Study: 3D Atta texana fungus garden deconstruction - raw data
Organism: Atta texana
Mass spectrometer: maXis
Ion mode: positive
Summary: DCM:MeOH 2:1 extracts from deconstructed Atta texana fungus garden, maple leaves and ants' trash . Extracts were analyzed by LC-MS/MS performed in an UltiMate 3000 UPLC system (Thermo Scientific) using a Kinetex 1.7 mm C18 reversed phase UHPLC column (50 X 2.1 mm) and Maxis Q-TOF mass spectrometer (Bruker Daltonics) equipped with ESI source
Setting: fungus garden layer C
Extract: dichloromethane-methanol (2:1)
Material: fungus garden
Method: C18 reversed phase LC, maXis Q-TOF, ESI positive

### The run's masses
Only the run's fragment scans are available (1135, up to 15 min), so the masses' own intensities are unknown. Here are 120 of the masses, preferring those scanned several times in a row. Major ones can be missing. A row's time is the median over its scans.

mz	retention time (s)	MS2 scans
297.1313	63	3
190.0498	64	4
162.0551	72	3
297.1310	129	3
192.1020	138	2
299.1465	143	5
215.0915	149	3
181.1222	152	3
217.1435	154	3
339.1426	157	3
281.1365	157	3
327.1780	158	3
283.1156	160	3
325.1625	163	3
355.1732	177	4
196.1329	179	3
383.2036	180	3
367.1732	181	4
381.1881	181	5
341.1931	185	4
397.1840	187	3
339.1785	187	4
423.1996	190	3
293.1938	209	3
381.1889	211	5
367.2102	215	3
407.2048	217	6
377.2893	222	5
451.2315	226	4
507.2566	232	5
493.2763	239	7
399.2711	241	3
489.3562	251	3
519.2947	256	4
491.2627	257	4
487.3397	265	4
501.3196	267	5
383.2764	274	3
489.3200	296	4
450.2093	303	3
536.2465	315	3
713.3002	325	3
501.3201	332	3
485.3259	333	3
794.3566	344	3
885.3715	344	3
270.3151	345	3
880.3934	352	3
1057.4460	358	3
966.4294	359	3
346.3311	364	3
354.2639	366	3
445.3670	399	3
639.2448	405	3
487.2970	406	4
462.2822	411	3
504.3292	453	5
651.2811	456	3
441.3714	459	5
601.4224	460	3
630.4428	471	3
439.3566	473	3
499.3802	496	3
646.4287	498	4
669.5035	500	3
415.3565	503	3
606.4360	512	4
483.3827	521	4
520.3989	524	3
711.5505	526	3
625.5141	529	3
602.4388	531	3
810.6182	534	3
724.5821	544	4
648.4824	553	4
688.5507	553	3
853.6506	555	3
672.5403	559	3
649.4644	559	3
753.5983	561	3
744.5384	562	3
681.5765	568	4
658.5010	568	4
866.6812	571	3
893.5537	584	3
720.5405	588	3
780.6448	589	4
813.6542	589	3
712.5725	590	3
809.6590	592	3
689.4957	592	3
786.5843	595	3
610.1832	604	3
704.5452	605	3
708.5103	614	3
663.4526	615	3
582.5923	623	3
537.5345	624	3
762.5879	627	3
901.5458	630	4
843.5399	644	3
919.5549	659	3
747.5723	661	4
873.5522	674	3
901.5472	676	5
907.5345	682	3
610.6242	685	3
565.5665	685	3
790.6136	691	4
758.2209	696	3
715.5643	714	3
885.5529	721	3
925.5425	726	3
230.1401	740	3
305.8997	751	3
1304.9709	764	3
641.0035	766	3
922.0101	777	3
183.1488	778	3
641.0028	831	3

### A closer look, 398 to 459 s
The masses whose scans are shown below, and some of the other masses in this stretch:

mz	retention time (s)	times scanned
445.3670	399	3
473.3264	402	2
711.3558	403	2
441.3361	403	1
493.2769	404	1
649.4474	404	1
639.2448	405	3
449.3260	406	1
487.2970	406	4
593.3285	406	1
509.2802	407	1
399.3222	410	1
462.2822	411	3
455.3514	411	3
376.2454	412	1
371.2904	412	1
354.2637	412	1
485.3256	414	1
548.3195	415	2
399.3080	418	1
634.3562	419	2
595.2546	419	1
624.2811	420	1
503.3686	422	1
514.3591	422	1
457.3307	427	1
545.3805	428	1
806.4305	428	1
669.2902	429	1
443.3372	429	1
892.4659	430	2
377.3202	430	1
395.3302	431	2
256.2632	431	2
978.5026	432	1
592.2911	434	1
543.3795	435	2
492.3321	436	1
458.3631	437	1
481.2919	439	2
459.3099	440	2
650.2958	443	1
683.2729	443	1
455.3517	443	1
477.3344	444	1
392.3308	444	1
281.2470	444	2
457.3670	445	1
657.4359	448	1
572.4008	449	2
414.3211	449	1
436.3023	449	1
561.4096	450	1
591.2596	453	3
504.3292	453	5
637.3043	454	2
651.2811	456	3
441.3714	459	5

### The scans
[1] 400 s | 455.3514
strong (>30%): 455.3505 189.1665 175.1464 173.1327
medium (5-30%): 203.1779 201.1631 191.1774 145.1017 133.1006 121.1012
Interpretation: Assigned product ions: 201.1631 C15H21+, 173.1327 C13H17+, 121.1012 C9H13+. Ion C30H47O3+, likely [M+H]+ of C30H46O3; structure open.

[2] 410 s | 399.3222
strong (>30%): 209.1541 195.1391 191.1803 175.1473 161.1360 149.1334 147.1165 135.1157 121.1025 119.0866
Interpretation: Low-mass fragments fit 147.1165 C11H15+.

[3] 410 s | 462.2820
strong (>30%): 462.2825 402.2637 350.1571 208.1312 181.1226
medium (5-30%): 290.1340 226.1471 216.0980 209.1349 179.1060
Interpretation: Assigned product ions: 350.1571 C16H25NNaO6+, 208.1312 C10H19NNaO2+, 181.1226 C11H17O2+. Tentative composition C24H41NNaO6+. Confidence 0.60.

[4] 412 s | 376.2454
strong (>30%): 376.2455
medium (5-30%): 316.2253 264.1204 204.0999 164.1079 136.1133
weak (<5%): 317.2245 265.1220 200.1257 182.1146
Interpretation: Precursor loses C2H4O2 to 316.2253. Assigned product ions: 264.1204 C12H19NNaO4+, 204.0999 C10H15NNaO2+, 182.1146 C8H17NNaO2+. Ion C20H35NNaO4+, likely [M+Na]+ of C20H35NO4; structure open. Confidence 0.70.

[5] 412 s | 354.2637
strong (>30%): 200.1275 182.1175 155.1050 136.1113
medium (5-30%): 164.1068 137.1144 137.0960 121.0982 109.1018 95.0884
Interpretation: Comes out with scan 4, and together they fit one molecule, C20H35NO4, as [M+Na]+ there and [M+H]+ here. So this ion is probably C20H36NO4+.

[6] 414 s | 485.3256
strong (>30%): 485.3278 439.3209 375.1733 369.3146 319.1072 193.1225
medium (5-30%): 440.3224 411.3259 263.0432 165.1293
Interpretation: Precursor loses CH2O2 to 439.3209, C2H2O3 to 411.3259. Composition C30H45O5+; not identified further. This scan alone may not settle the call. Confidence 0.96.

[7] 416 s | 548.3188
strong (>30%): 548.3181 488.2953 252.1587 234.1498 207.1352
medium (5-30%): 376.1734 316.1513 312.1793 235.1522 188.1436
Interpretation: Ion C28H47NNaO8+, likely [M+Na]+ of C28H47NO8; structure open. Confidence 0.88. Class: Carboxylic acids and derivatives. This scan alone may not settle the call.

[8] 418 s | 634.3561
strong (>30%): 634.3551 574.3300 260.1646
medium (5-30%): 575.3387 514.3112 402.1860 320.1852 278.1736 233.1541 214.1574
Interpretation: Tentative composition C30H48N7O8+. The call may need more than this one scan. Confidence 0.55.

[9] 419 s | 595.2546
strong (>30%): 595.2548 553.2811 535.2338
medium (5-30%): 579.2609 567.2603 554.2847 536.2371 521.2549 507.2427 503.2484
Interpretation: Precursor loses C2H4O2 to 535.2338, C2H2O3 to 521.2549. Ion C34H35N4O6+, likely [M+H]+ of C34H34N4O6; structure open.

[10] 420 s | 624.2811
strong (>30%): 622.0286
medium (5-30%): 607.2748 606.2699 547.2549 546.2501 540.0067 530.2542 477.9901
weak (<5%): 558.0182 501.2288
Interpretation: Precursor loses H2O to 606.2699. Tentative composition C35H38N5O6+. This ion alone may not settle the call. Some main peaks are unassigned, so the spectrum may be mixed.

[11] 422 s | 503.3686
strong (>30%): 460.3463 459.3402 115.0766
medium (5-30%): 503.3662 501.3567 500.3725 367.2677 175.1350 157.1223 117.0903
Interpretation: Low-mass fragments fit 157.1223 C9H17O2+.

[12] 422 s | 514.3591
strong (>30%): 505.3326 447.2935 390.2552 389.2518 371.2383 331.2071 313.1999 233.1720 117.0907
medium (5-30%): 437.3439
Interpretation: No confident match or formula.

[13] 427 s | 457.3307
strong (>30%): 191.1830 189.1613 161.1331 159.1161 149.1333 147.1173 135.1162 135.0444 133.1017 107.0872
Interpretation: Assigned product ions: 135.1162 C10H15+, 133.1017 C10H13+. Composition C29H45O4+; not identified further. Confidence 0.98.

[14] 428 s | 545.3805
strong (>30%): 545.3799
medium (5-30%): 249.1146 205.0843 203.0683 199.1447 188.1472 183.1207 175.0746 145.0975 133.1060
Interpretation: Tentative composition C33H53O6+. This scan alone may not settle the call.

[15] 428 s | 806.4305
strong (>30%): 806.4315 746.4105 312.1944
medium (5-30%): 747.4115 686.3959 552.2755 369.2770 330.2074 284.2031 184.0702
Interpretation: Precursor loses C2H4O2 to 746.4105.

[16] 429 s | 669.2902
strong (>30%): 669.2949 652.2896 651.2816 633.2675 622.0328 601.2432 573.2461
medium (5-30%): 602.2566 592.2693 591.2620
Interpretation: Precursor loses H2O to 651.2816, 2 H2O to 633.2675. Tentative composition C37H41N4O8+. This scan alone may not settle the call. Confidence 0.80.

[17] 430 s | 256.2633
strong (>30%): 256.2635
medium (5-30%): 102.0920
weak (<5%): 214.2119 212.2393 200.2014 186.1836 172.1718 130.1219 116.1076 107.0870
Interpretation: Ion C16H34NO+, likely [M+H]+ of C16H33NO; structure open. This scan alone may not settle the call. Confidence 0.85.
Candidates for C16H33NO [M+H]+, with the chance of each: N,N-dimethyltetradecanamide, CCCCCCCCCCCCCC(=O)N(C)C (0.13) | something else (0.87)

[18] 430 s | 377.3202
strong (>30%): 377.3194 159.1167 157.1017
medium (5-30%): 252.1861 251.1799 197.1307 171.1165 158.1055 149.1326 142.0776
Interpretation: Peaks explained: 159.1167 C12H15+, 157.1017 C12H13+. Tentative composition C28H41+. Confidence 0.75.

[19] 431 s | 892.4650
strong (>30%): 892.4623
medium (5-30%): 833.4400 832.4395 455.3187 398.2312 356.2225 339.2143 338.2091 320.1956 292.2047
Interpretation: Tentative composition C44H71NNaO16+. This scan alone may not settle the call. Confidence 0.81.

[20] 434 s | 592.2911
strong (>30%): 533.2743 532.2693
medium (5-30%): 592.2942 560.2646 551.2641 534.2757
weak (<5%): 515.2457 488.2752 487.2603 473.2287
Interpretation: Precursor loses C2H4O2 to 532.2693. Fragment formulas: 560.2646 C34H34N5O3+, 551.2641 C33H35N4O4+, 532.2693 C33H34N5O2+. Ion C35H38N5O4+, likely [M+H]+ of C35H37N5O4; structure open. Confidence 0.72. Class: Tetrapyrroles and derivatives.

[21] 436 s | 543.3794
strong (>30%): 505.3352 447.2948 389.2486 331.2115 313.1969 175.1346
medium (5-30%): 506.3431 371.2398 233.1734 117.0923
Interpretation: Not annotated.

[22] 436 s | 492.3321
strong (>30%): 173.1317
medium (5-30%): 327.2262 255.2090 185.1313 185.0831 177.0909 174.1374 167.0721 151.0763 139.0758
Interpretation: Tentative composition C28H46NO6+. This scan alone may not settle the call. Confidence 0.85.

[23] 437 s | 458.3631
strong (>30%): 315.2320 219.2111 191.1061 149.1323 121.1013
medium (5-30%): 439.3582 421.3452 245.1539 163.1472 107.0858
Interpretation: Tentative formulas, best first: C29H48NO3+, score 0.77. The first would be C29H47NO3 as [M+H]+. Assuming C29H48NO3+: fragments: 315.2320 C21H31O2+, 149.1323 C11H17+.

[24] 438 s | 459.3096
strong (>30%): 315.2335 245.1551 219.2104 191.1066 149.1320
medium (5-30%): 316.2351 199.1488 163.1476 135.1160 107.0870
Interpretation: Ion C28H43O5+, likely [M+H]+ of C28H42O5; structure open. Confidence 0.83.
Candidates for C28H42O5 [M+H]+, with the chance of each: Chaxine B, CC(C)C(C)C=CC(C)C1CCC2C(=CC(=O)OC3(C)CCC(O)CC3=O)C(=O)CCC21C (0.19) | something else (0.81)

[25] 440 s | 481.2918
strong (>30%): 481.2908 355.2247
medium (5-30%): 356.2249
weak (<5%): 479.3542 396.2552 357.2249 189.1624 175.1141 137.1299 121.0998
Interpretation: Appears at about the same time as scan 24, and the two masses fit one molecule, C28H42O5, as [M+H]+ there and [M+Na]+ here. So this ion is probably C28H42NaO5+.
Candidates for C28H42O5 [M+Na]+, with the chance of each: Chaxine B, CC(C)C(C)C=CC(C)C1CCC2C(=CC(=O)OC3(C)CCC(O)CC3=O)C(=O)CCC21C (0.29) | something else (0.71)

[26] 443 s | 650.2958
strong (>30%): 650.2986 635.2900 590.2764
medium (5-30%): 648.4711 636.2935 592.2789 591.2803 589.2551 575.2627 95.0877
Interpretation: Precursor loses C2H4O2 to 590.2764, C2H5NO2 to 575.2627. Tentative composition C37H40N5O6+. This scan alone may not settle the call. Confidence 0.78.

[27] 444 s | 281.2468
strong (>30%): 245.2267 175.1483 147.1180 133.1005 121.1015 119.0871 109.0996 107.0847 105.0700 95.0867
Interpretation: Precursor loses 2 H2O to 245.2267. Composition C18H33O2+; not identified further. This scan alone may not settle the call.

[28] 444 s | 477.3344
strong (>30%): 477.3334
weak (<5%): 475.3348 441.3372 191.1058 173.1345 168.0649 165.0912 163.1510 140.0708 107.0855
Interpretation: Assigned ions: 441.3372 C29H45O3+, 191.1058 C12H15O2+, 165.0912 C10H13O2+, 107.0855 C8H11+. [M+Na]+ of C30H46O3; best candidate, uncertain: Seocalcitol, C=C1C(=CC=C2CCCC3(C)C2CCC3C(C)C=CC=CC(O)(CC)CC)CC(O)CC1O.

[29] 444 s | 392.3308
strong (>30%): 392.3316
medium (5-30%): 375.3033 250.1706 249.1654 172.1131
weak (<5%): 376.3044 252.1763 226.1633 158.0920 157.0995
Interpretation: Precursor loses NH3 to 375.3033. Tentative composition C28H42N+. This scan alone may not settle the call.

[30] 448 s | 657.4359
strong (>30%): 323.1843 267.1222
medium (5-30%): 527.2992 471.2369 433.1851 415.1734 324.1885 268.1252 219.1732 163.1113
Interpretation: Assigned product ions: 415.1734 C23H27O7+, 323.1843 C18H27O5+, 267.1222 C14H19O5+, 163.1113 C11H15O+. [M+H]+ of C39H60O8; best candidate, uncertain: CC(C)(C)c1cc(CCC(=O)OCC(CO)(CO)COC(=O)CCc2cc(C(C)(C)C)c(O)c(C(C)(C)C)c2)cc(C(C)(C)C)c1O. Confidence 0.65. Class: Benzene and substituted derivatives.
Candidates for C39H60O8 [M+H]+, with the chance of each: CC(C)(C)c1cc(CCC(=O)OCC(CO)(CO)COC(=O)CCc2cc(C(C)(C)C)c(O)c(C(C)(C)C)c2)cc(C(C)(C)C)c1O (0.65) | CC(C)(C)c1cc(CCC(=O)OCC(C)(COC(=O)CCc2cc(C(C)(C)C)c(O)c(C(C)(C)C)c2)C(O)O)cc(C(C)(C)C)c1O (0.07) | something else (0.28)

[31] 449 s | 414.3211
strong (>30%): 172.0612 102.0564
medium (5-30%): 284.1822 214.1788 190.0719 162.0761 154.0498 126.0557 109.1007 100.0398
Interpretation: Tentative composition C23H44NO5+. This scan alone may not settle the call. Confidence 0.78.

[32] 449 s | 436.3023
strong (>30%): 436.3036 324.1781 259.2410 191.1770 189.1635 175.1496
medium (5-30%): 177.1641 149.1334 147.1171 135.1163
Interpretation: Tentative composition C23H43NNaO5+. This ion alone may not settle the call. Confidence 0.83.

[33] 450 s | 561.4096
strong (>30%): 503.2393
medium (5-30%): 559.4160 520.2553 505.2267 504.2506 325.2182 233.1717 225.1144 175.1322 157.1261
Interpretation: Not annotated.

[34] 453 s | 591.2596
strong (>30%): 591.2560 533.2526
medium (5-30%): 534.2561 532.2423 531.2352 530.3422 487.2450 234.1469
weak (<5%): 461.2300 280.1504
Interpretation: Tentative composition C35H35N4O5+. This ion alone may not settle the call.

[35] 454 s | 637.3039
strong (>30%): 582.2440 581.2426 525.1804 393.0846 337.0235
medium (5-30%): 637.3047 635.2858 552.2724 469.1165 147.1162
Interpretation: Precursor loses C4H8 to 581.2426. Fragments: 581.2426 C29H43O8P2+, 525.1804 C25H35O8P2+, 393.0846 C15H23O8P2+, 337.0235 C11H15O8P2+. Tentative composition C33H51O8P2+. Confidence 0.58.
Candidates for C33H50O8P2 [M+H]+, with the chance of each: CC(C)(C)c1ccc(OP2(=O)OCC3(CO2)COP(=O)(Oc2ccc(C(C)(C)C)cc2C(C)(C)C)OC3)c(C(C)(C)C)c1 (0.47) | something else (0.53)

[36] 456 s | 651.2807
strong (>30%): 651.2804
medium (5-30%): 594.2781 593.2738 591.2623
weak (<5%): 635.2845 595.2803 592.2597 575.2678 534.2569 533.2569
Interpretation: Precursor loses C2H4O2 to 591.2623. Tentative composition C37H39N4O7+. This scan alone may not settle the call. Confidence 0.75.

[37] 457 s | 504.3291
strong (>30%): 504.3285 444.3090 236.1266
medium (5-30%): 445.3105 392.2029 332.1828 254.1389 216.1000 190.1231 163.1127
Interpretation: Precursor loses C2H4O2 to 444.3090. Fragment formulas: 254.1389 C13H20NO4+, 236.1266 C11H19NNaO3+. Tentative composition C27H47NNaO6+. Confidence 0.61.

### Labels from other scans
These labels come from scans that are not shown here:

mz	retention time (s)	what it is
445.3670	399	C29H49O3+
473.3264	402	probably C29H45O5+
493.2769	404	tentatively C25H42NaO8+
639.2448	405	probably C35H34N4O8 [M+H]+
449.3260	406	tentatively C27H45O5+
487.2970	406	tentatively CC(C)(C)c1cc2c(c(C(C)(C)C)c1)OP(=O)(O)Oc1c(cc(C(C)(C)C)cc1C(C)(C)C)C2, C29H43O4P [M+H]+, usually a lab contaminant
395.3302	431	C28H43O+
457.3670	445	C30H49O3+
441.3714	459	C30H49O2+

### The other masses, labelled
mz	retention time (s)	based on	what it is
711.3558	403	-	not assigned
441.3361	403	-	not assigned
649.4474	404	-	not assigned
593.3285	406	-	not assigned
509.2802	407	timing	probably [M+Na]+ of the molecule that gives 487.2970 (C29H43O4P), usually a lab contaminant
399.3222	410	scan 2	not assigned
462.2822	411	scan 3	tentatively C24H41NNaO6+
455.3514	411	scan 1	probably C30H46O3 [M+H]+
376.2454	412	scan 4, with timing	probably [M+Na]+ of the molecule that gives 354.2637 (C20H35NO4)
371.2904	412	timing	probably [M+NH4]+ of the molecule that gives 354.2637 (C20H35NO4)
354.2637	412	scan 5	probably C20H35NO4 [M+H]+
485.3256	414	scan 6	probably C30H45O5+
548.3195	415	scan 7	probably C28H47NO8 [M+Na]+
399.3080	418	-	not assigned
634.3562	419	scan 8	tentatively C30H48N7O8+
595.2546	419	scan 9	probably C34H34N4O6 [M+H]+
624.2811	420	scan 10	tentatively C35H38N5O6+ (the spectrum may be mixed)
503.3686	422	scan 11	not assigned
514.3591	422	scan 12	not assigned
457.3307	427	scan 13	C29H45O4+
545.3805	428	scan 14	tentatively C33H53O6+
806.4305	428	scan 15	not assigned
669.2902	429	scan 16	tentatively C37H41N4O8+
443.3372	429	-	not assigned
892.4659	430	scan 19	tentatively C44H71NNaO16+
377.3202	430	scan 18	tentatively C28H41+
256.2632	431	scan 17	probably C16H33NO [M+H]+
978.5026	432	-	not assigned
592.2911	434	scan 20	probably C35H37N5O4 [M+H]+
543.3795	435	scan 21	not assigned
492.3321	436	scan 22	tentatively C28H46NO6+
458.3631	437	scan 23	not assigned
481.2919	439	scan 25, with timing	probably [M+Na]+ of the molecule that gives 459.3099 (C28H42O5)
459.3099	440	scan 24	probably C28H42O5 [M+H]+
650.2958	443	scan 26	tentatively C37H40N5O6+
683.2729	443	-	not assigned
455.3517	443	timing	probably [M+H]+ of the molecule that gives 477.3344 (tentatively Seocalcitol)
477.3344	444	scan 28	tentatively Seocalcitol, C30H46O3 [M+Na]+
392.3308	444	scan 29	tentatively C28H42N+
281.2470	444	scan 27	probably C18H33O2+
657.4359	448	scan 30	tentatively CC(C)(C)c1cc(CCC(=O)OCC(CO)(CO)COC(=O)CCc2cc(C(C)(C)C)c(O)c(C(C)(C)C)c2)cc(C(C)(C)C)c1O, C39H60O8 [M+H]+, usually a lab contaminant
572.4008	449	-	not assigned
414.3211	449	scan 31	tentatively C23H44NO5+
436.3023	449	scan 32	tentatively C23H43NNaO5+
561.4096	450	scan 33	not assigned
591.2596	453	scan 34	tentatively C35H35N4O5+
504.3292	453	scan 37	tentatively C27H47NNaO6+
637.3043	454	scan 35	tentatively C33H51O8P2+
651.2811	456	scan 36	tentatively C37H39N4O7+

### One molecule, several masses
- At 406 s, 2 masses probably come from one molecule, tentatively CC(C)(C)c1cc2c(c(C(C)(C)C)c1)OP(=O)(O)Oc1c(cc(C(C)(C)C)cc1C(C)(C)C)C2 (C29H43O4P), usually a lab contaminant: 487.2970 [M+H]+ and 509.2802 [M+Na]+.
- At 412 s, 3 masses probably come from one molecule, C20H35NO4: 354.2637 [M+H]+, 376.2454 [M+Na]+ and 371.2904 [M+NH4]+.
- At 440 s, 2 masses probably come from one molecule, C28H42O5: 459.3099 [M+H]+ and 481.2919 [M+Na]+.
- At 444 s, 2 masses probably come from one molecule, tentatively Seocalcitol (C30H46O3): 477.3344 [M+Na]+ and 455.3517 [M+H]+.